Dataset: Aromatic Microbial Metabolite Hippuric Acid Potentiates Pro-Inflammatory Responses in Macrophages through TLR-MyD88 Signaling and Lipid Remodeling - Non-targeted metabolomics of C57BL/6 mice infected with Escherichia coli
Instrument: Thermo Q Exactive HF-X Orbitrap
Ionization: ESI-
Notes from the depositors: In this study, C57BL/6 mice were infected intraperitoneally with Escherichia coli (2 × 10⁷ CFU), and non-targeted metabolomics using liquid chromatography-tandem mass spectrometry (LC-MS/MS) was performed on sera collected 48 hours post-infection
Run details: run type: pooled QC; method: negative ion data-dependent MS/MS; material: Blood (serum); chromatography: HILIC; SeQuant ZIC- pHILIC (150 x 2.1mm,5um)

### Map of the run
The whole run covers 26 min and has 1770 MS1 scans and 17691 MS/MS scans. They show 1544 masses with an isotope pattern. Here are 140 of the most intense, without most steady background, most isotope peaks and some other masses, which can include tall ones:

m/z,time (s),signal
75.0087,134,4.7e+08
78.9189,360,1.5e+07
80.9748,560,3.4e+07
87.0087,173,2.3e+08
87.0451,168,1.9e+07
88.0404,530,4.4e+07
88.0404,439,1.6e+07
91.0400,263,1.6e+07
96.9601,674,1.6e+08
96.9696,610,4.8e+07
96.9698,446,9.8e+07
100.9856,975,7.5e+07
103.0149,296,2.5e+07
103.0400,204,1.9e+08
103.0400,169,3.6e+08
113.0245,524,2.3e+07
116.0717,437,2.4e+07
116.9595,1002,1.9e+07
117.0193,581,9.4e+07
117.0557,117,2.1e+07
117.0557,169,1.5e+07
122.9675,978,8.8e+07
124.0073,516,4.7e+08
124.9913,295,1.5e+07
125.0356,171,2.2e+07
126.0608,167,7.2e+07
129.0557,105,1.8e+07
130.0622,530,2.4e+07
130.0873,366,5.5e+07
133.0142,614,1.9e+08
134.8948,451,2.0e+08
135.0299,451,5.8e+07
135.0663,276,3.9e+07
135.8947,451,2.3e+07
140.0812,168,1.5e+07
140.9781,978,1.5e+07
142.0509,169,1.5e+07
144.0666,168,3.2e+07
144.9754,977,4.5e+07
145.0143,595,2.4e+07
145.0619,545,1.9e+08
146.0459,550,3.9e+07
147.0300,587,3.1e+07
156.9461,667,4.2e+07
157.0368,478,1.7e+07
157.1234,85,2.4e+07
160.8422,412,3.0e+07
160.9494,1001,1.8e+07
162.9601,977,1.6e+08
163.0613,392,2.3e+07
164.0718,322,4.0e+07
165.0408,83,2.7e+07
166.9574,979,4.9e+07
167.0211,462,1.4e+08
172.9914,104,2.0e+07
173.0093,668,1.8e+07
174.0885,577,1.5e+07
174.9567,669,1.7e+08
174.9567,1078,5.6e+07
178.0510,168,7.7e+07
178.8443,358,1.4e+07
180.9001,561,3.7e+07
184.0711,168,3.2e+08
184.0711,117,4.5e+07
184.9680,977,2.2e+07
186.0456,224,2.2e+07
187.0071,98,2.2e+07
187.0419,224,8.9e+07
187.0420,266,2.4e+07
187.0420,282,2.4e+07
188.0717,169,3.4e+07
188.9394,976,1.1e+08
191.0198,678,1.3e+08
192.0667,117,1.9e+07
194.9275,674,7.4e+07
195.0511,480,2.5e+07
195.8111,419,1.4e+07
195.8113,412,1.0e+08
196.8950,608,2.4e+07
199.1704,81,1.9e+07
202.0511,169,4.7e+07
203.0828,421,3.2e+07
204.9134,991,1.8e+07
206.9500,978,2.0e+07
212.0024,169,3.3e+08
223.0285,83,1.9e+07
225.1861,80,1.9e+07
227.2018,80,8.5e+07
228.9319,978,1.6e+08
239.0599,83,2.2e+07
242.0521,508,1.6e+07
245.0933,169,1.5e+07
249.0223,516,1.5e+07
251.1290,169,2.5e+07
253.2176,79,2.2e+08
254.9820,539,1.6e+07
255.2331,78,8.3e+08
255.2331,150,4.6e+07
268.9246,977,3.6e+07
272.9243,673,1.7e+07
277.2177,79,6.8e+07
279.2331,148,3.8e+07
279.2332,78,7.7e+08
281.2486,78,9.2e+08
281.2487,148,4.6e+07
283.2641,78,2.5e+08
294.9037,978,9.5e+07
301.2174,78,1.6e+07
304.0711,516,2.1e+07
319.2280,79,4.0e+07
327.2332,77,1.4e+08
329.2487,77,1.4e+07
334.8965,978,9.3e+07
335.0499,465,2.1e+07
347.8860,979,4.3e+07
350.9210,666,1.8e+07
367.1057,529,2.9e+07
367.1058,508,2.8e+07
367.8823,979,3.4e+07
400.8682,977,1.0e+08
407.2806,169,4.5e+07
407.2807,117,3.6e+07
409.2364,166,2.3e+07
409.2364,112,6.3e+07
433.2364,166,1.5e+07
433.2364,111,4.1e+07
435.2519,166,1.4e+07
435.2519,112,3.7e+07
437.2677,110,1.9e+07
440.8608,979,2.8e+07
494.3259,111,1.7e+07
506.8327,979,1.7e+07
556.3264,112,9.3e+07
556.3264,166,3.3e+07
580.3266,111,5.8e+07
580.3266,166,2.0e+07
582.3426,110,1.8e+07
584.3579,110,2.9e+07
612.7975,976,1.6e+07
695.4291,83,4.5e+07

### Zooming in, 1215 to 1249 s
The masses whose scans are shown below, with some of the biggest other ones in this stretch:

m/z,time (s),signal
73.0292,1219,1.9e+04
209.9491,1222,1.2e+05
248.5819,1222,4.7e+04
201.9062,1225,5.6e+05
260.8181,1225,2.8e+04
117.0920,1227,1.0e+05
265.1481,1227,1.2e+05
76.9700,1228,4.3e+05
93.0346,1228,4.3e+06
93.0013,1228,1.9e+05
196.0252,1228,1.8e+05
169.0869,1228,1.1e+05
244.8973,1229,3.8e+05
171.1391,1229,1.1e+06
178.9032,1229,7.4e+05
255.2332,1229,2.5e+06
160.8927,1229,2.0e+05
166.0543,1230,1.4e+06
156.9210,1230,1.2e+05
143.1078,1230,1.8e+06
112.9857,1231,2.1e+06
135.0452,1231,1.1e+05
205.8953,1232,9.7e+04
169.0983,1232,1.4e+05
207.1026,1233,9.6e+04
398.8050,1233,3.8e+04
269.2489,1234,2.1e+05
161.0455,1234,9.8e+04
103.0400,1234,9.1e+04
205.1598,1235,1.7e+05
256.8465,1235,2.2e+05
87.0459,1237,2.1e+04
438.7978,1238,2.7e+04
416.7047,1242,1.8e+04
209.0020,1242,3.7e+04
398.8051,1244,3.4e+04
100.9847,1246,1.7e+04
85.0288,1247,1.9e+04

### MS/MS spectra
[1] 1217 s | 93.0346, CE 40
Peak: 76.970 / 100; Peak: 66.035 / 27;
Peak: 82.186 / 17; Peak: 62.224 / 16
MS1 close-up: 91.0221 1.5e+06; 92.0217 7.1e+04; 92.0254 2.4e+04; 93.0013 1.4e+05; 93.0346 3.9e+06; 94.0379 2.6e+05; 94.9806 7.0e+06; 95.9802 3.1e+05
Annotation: Tentative composition C6H5O-. May be an in-source fragment. Much of the strong signal is not assigned to this ion.

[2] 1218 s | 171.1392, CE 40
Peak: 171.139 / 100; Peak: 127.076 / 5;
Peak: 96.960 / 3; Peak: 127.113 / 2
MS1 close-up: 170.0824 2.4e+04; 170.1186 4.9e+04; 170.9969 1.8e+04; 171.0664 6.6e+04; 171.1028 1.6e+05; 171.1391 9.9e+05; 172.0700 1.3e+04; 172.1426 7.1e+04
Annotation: Likely formula C10H20O2 ([M-H]-, ion C10H19O2-).
Assigned peaks:
- 127.076 C7H11O2-
- 127.113 C8H15O-
- 171.139 precursor

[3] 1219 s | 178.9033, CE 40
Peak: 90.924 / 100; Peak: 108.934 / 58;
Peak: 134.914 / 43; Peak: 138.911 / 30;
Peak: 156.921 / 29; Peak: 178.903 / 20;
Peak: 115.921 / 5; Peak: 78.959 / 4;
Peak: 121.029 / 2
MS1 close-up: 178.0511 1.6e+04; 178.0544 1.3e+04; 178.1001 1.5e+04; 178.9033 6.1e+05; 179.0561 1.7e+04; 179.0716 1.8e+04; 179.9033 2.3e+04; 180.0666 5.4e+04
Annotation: Likely inorganic or metal-containing ion.

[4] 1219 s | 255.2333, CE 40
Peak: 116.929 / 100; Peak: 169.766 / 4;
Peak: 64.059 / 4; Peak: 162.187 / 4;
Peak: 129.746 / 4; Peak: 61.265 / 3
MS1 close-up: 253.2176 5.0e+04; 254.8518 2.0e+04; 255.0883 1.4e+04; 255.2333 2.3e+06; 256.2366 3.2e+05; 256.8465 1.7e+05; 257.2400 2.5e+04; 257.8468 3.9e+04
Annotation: Tentative composition C16H31O2-. Much of the strong signal is not assigned to this ion.

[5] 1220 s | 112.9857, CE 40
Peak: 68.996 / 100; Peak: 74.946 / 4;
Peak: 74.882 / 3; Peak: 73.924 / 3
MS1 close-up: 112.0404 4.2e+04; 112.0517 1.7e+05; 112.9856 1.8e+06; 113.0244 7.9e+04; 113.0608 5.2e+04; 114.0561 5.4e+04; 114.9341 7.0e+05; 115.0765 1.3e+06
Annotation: [M-H]- of C2HF3O2; best candidate, uncertain: Trifluoroacetic acid, O=C(O)C(F)(F)F. Likely class: Carboxylic acids and derivatives.
Assigned peaks:
- 68.996 CF3-
Chance of each structure for C2HF3O2 [M-H]-:
- 0.65 Trifluoroacetic acid, O=C(O)C(F)(F)F
- 0.07 2,2-difluoro-2-hydroxyacetyl fluoride, O=C(F)C(O)(F)F
- 0.05 3,3,4-trifluorodioxetane, FC1OOC1(F)F
- 0.23 none of these

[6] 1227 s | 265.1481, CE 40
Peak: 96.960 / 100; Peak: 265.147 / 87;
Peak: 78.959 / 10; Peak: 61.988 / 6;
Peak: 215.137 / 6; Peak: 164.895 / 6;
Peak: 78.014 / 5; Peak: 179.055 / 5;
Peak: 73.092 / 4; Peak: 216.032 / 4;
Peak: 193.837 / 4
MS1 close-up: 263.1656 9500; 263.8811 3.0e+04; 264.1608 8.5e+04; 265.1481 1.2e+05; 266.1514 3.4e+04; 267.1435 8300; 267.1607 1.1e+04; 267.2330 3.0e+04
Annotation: Likely formula C12H26O4S ([M-H]-, ion C12H25O4S-). Likely class: Organic sulfuric acids and derivatives. A better scan would help confirm this.
Assigned peaks:
- 96.960 HO4S-
- 265.147 precursor

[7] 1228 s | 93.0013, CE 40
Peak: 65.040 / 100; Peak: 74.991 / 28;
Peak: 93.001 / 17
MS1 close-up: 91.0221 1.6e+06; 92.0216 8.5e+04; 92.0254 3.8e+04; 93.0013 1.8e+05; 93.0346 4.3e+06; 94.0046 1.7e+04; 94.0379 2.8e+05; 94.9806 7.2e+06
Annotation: Tentative composition C2H5O2S-. Another ion of the same compound would help confirm this. The spectrum may be mixed.

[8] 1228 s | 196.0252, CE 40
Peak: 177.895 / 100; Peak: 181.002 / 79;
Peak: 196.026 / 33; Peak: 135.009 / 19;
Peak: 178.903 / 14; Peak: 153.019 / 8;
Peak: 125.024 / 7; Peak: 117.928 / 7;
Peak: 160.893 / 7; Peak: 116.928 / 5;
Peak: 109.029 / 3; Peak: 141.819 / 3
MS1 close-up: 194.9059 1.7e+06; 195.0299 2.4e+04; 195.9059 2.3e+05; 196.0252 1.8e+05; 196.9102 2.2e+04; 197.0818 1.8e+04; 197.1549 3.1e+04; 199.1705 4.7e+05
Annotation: Likely formula C8H7NO5 ([M-H]-, ion C8H6NO5-). The spectrum may be mixed.

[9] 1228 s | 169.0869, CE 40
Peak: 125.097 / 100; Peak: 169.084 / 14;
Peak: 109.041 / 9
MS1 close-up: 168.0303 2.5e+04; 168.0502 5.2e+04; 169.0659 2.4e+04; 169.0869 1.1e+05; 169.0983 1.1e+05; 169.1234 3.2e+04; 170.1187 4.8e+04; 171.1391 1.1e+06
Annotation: Likely formula C9H14O3 ([M-H]-, ion C9H13O3-). A better scan would help confirm this. The spectrum may be mixed.
Assigned peaks:
- 125.097 C8H13O-

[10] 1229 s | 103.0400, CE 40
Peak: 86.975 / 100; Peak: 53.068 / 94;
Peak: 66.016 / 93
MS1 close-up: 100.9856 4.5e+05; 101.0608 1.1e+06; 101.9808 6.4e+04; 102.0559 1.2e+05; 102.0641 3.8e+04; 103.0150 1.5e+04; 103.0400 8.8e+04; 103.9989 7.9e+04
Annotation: Tentative composition C4H7O3-. Much of the strong signal is not assigned to this ion.

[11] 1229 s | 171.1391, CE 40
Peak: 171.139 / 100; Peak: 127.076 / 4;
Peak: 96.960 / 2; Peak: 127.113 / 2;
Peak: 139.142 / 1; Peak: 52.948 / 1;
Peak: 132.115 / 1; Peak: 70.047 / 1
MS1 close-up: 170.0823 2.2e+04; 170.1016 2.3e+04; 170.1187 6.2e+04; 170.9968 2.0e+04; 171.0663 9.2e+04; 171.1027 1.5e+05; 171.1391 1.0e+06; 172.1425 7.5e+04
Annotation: Likely formula C10H20O2 ([M-H]-, ion C10H19O2-).
Assigned peaks:
- 127.076 C7H11O2-
- 127.113 C8H15O-
- 171.139 precursor

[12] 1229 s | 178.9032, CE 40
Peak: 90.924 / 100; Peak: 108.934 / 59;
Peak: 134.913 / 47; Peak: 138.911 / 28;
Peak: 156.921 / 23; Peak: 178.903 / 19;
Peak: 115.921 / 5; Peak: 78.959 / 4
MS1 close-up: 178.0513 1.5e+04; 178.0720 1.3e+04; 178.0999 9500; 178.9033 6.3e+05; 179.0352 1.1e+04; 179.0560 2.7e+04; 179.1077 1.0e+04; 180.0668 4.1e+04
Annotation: Likely inorganic or metal-containing ion.

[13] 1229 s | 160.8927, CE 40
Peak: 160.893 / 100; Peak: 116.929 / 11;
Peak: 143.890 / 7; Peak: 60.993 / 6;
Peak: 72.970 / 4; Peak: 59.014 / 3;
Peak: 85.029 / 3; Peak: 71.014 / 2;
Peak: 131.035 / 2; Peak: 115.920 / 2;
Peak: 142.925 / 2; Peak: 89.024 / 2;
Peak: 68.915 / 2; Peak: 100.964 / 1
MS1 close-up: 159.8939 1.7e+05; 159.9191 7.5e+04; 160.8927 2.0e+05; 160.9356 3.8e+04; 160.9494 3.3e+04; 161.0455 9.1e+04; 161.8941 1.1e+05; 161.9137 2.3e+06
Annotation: No confident formula. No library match.

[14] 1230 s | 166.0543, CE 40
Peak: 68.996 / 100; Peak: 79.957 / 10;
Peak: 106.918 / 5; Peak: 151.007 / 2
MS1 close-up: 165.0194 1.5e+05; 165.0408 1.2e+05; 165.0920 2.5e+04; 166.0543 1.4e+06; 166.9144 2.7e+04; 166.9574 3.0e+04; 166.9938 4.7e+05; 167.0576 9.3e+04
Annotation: Tentative composition C5H12NO3S-. A better scan would help confirm this. Much of the strong signal is not assigned to this ion.

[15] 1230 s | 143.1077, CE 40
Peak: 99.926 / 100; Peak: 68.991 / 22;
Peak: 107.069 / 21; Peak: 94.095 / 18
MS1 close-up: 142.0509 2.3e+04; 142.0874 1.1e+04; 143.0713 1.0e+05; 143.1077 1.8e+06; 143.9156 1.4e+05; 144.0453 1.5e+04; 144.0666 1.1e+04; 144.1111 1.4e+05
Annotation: Tentative composition C8H15O2-. Much of the strong signal is not assigned to this ion.

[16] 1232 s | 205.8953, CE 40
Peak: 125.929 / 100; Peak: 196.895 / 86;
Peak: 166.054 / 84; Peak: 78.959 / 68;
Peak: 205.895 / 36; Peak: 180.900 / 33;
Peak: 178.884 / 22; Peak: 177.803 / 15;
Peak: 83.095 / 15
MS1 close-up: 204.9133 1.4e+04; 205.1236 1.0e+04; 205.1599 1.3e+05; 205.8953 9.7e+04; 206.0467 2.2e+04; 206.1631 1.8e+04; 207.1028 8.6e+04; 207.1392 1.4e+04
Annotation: Likely inorganic or metal-containing ion.

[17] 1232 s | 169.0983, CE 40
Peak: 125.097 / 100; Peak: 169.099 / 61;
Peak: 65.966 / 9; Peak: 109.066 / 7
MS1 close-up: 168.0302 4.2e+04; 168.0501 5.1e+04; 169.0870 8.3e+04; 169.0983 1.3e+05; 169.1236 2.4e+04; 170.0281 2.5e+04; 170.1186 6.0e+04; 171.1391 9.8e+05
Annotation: Ion formula C8H13N2O2-; adduct and structure open.

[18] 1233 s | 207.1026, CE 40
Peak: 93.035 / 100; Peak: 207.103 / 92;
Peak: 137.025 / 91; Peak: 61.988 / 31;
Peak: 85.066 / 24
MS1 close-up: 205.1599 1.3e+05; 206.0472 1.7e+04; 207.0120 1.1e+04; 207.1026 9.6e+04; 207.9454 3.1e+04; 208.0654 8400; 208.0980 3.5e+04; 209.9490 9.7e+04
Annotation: Ion formula C12H15O3-; adduct and structure open. Likely class: Benzene and substituted derivatives.
Assigned peaks:
- 85.066 C5H9O-
- 93.035 C6H5O-
- 137.025 C7H5O3-
- 207.103 precursor

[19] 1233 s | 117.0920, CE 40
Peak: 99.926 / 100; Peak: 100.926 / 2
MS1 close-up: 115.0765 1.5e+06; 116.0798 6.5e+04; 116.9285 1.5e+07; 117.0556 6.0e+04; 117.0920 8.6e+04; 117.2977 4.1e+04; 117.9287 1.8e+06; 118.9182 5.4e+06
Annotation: Tentative composition C6H13O2-. The spectrum may be mixed.

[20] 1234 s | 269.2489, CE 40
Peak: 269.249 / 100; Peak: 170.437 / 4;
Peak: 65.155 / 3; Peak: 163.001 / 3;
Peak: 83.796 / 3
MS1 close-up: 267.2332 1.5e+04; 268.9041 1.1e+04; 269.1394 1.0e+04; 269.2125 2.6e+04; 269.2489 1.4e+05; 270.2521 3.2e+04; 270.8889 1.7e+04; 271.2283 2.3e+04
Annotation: Tentative composition C17H33O2-. A better scan would help confirm this.

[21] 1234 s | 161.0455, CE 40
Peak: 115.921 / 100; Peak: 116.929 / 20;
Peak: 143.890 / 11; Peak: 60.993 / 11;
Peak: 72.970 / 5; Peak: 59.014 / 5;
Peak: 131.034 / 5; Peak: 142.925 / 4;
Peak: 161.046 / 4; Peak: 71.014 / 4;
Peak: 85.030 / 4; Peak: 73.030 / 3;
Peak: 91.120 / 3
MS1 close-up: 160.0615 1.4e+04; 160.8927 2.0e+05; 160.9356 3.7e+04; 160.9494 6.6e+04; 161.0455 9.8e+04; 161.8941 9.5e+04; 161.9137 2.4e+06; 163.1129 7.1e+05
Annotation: Tentative composition C6H9O5-. The spectrum may be mixed.

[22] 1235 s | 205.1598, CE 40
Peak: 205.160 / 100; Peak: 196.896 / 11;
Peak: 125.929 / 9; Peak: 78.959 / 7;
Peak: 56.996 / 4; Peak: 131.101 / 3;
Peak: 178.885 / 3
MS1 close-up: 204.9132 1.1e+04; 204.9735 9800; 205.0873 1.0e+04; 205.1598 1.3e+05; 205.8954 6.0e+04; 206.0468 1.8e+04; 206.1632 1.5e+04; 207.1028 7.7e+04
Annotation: Tentative composition C14H21O-. The call may need more than this one scan.

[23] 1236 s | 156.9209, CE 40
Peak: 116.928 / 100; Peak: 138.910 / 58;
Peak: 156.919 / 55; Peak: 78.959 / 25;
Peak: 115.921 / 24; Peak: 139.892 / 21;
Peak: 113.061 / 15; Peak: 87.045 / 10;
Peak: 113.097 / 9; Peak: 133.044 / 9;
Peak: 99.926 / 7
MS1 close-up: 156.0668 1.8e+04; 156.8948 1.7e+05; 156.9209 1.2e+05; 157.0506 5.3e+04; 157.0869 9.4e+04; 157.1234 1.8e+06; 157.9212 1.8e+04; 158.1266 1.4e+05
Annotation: Likely inorganic or metal-containing ion. The spectrum may be mixed.

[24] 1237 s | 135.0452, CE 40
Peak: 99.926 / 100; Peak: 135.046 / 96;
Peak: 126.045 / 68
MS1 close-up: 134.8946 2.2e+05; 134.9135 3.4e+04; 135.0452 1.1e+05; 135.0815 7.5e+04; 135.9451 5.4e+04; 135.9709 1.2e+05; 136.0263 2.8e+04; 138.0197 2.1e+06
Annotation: Ion formula C8H7O2-; adduct and structure open. A better scan would help confirm this. The spectrum may be mixed.

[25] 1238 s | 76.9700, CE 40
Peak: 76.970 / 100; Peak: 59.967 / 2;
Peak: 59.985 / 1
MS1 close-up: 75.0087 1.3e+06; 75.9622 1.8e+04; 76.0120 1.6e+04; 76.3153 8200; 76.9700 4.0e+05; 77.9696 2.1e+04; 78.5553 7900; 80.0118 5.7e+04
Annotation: Likely inorganic or metal-containing ion. A better scan would help confirm this.

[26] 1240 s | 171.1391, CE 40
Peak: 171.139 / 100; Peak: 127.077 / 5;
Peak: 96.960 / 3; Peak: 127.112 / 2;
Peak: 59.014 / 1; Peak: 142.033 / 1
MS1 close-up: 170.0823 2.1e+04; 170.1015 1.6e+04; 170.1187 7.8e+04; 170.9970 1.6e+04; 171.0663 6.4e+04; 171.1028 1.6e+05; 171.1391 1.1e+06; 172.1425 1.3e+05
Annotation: Likely formula C10H20O2 ([M-H]-, ion C10H19O2-).
Assigned peaks:
- 59.014 C2H3O2-
- 127.077 C7H11O2-
- 127.112 C8H15O-
- 171.139 precursor

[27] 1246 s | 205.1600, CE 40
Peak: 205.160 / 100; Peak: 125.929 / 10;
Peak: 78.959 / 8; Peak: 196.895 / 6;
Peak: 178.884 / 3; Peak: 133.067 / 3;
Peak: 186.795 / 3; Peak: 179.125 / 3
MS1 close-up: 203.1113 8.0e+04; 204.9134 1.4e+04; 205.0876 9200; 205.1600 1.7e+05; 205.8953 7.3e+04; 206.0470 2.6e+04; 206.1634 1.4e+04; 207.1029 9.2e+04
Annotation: Ion formula C14H21O-; adduct and structure open. A better scan would help confirm this.

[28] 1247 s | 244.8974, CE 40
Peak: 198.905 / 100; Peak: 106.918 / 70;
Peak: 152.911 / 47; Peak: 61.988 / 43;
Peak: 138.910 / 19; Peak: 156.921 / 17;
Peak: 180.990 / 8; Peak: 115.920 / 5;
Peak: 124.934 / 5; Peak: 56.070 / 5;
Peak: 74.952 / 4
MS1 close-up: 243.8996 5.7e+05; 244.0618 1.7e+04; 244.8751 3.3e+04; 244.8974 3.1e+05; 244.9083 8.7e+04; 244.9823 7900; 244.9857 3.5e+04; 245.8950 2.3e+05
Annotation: Likely inorganic or metal-containing ion.

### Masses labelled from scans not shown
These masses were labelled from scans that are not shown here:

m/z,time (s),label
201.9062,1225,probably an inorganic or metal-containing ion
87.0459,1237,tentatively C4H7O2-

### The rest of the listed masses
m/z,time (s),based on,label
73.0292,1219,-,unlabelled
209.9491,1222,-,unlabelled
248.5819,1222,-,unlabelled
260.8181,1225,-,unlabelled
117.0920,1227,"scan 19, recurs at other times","tentatively C6H13O2- (the spectrum may be mixed) (perhaps background, or a peak's tail)"
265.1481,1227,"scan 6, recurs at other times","probably C12H26O4S [M-H]- (perhaps background, or a peak's tail)"
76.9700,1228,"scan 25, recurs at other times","probably an inorganic or metal-containing ion (perhaps background, or a peak's tail)"
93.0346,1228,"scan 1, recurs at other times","tentatively C6H5O- (the spectrum may be mixed) (perhaps background, or a peak's tail)"
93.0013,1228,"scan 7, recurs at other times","tentatively C2H5O2S- (the spectrum may be mixed) (perhaps background, or a peak's tail)"
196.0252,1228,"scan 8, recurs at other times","probably C8H7NO5 [M-H]- (the spectrum may be mixed) (perhaps background, or a peak's tail)"
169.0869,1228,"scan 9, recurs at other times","probably C9H14O3 [M-H]- (the spectrum may be mixed) (perhaps background, or a peak's tail)"
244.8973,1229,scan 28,probably an inorganic or metal-containing ion
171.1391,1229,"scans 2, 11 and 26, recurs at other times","probably C10H20O2 [M-H]- (perhaps background, or a peak's tail)"
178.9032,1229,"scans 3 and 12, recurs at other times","probably an inorganic or metal-containing ion (perhaps background, or a peak's tail)"
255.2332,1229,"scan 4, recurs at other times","tentatively C16H31O2- (the spectrum may be mixed) (perhaps background, or a peak's tail)"
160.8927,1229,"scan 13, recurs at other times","unlabelled (perhaps background, or a peak's tail)"
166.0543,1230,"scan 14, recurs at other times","tentatively C5H12NO3S- (the spectrum may be mixed) (perhaps background, or a peak's tail)"
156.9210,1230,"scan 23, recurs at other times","probably an inorganic or metal-containing ion (perhaps background, or a peak's tail)"
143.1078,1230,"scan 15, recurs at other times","tentatively C8H15O2- (the spectrum may be mixed) (perhaps background, or a peak's tail)"
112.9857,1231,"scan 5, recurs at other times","tentatively Trifluoroacetic acid, C2HF3O2 [M-H]-, usually a lab contaminant (perhaps background, or a peak's tail)"
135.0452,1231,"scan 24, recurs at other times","probably C8H7O2- (the spectrum may be mixed) (perhaps background, or a peak's tail)"
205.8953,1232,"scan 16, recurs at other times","probably an inorganic or metal-containing ion (perhaps background, or a peak's tail)"
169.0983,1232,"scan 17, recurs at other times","probably C8H13N2O2- (perhaps background, or a peak's tail)"
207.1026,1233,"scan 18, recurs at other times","C12H15O3- (perhaps background, or a peak's tail)"
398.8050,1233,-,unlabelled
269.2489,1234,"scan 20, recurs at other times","tentatively C17H33O2- (perhaps background, or a peak's tail)"
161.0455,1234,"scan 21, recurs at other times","tentatively C6H9O5- (the spectrum may be mixed) (perhaps background, or a peak's tail)"
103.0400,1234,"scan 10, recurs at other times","tentatively C4H7O3- (the spectrum may be mixed) (perhaps background, or a peak's tail)"
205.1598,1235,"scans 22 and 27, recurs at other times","tentatively C14H21O- (perhaps background, or a peak's tail)"
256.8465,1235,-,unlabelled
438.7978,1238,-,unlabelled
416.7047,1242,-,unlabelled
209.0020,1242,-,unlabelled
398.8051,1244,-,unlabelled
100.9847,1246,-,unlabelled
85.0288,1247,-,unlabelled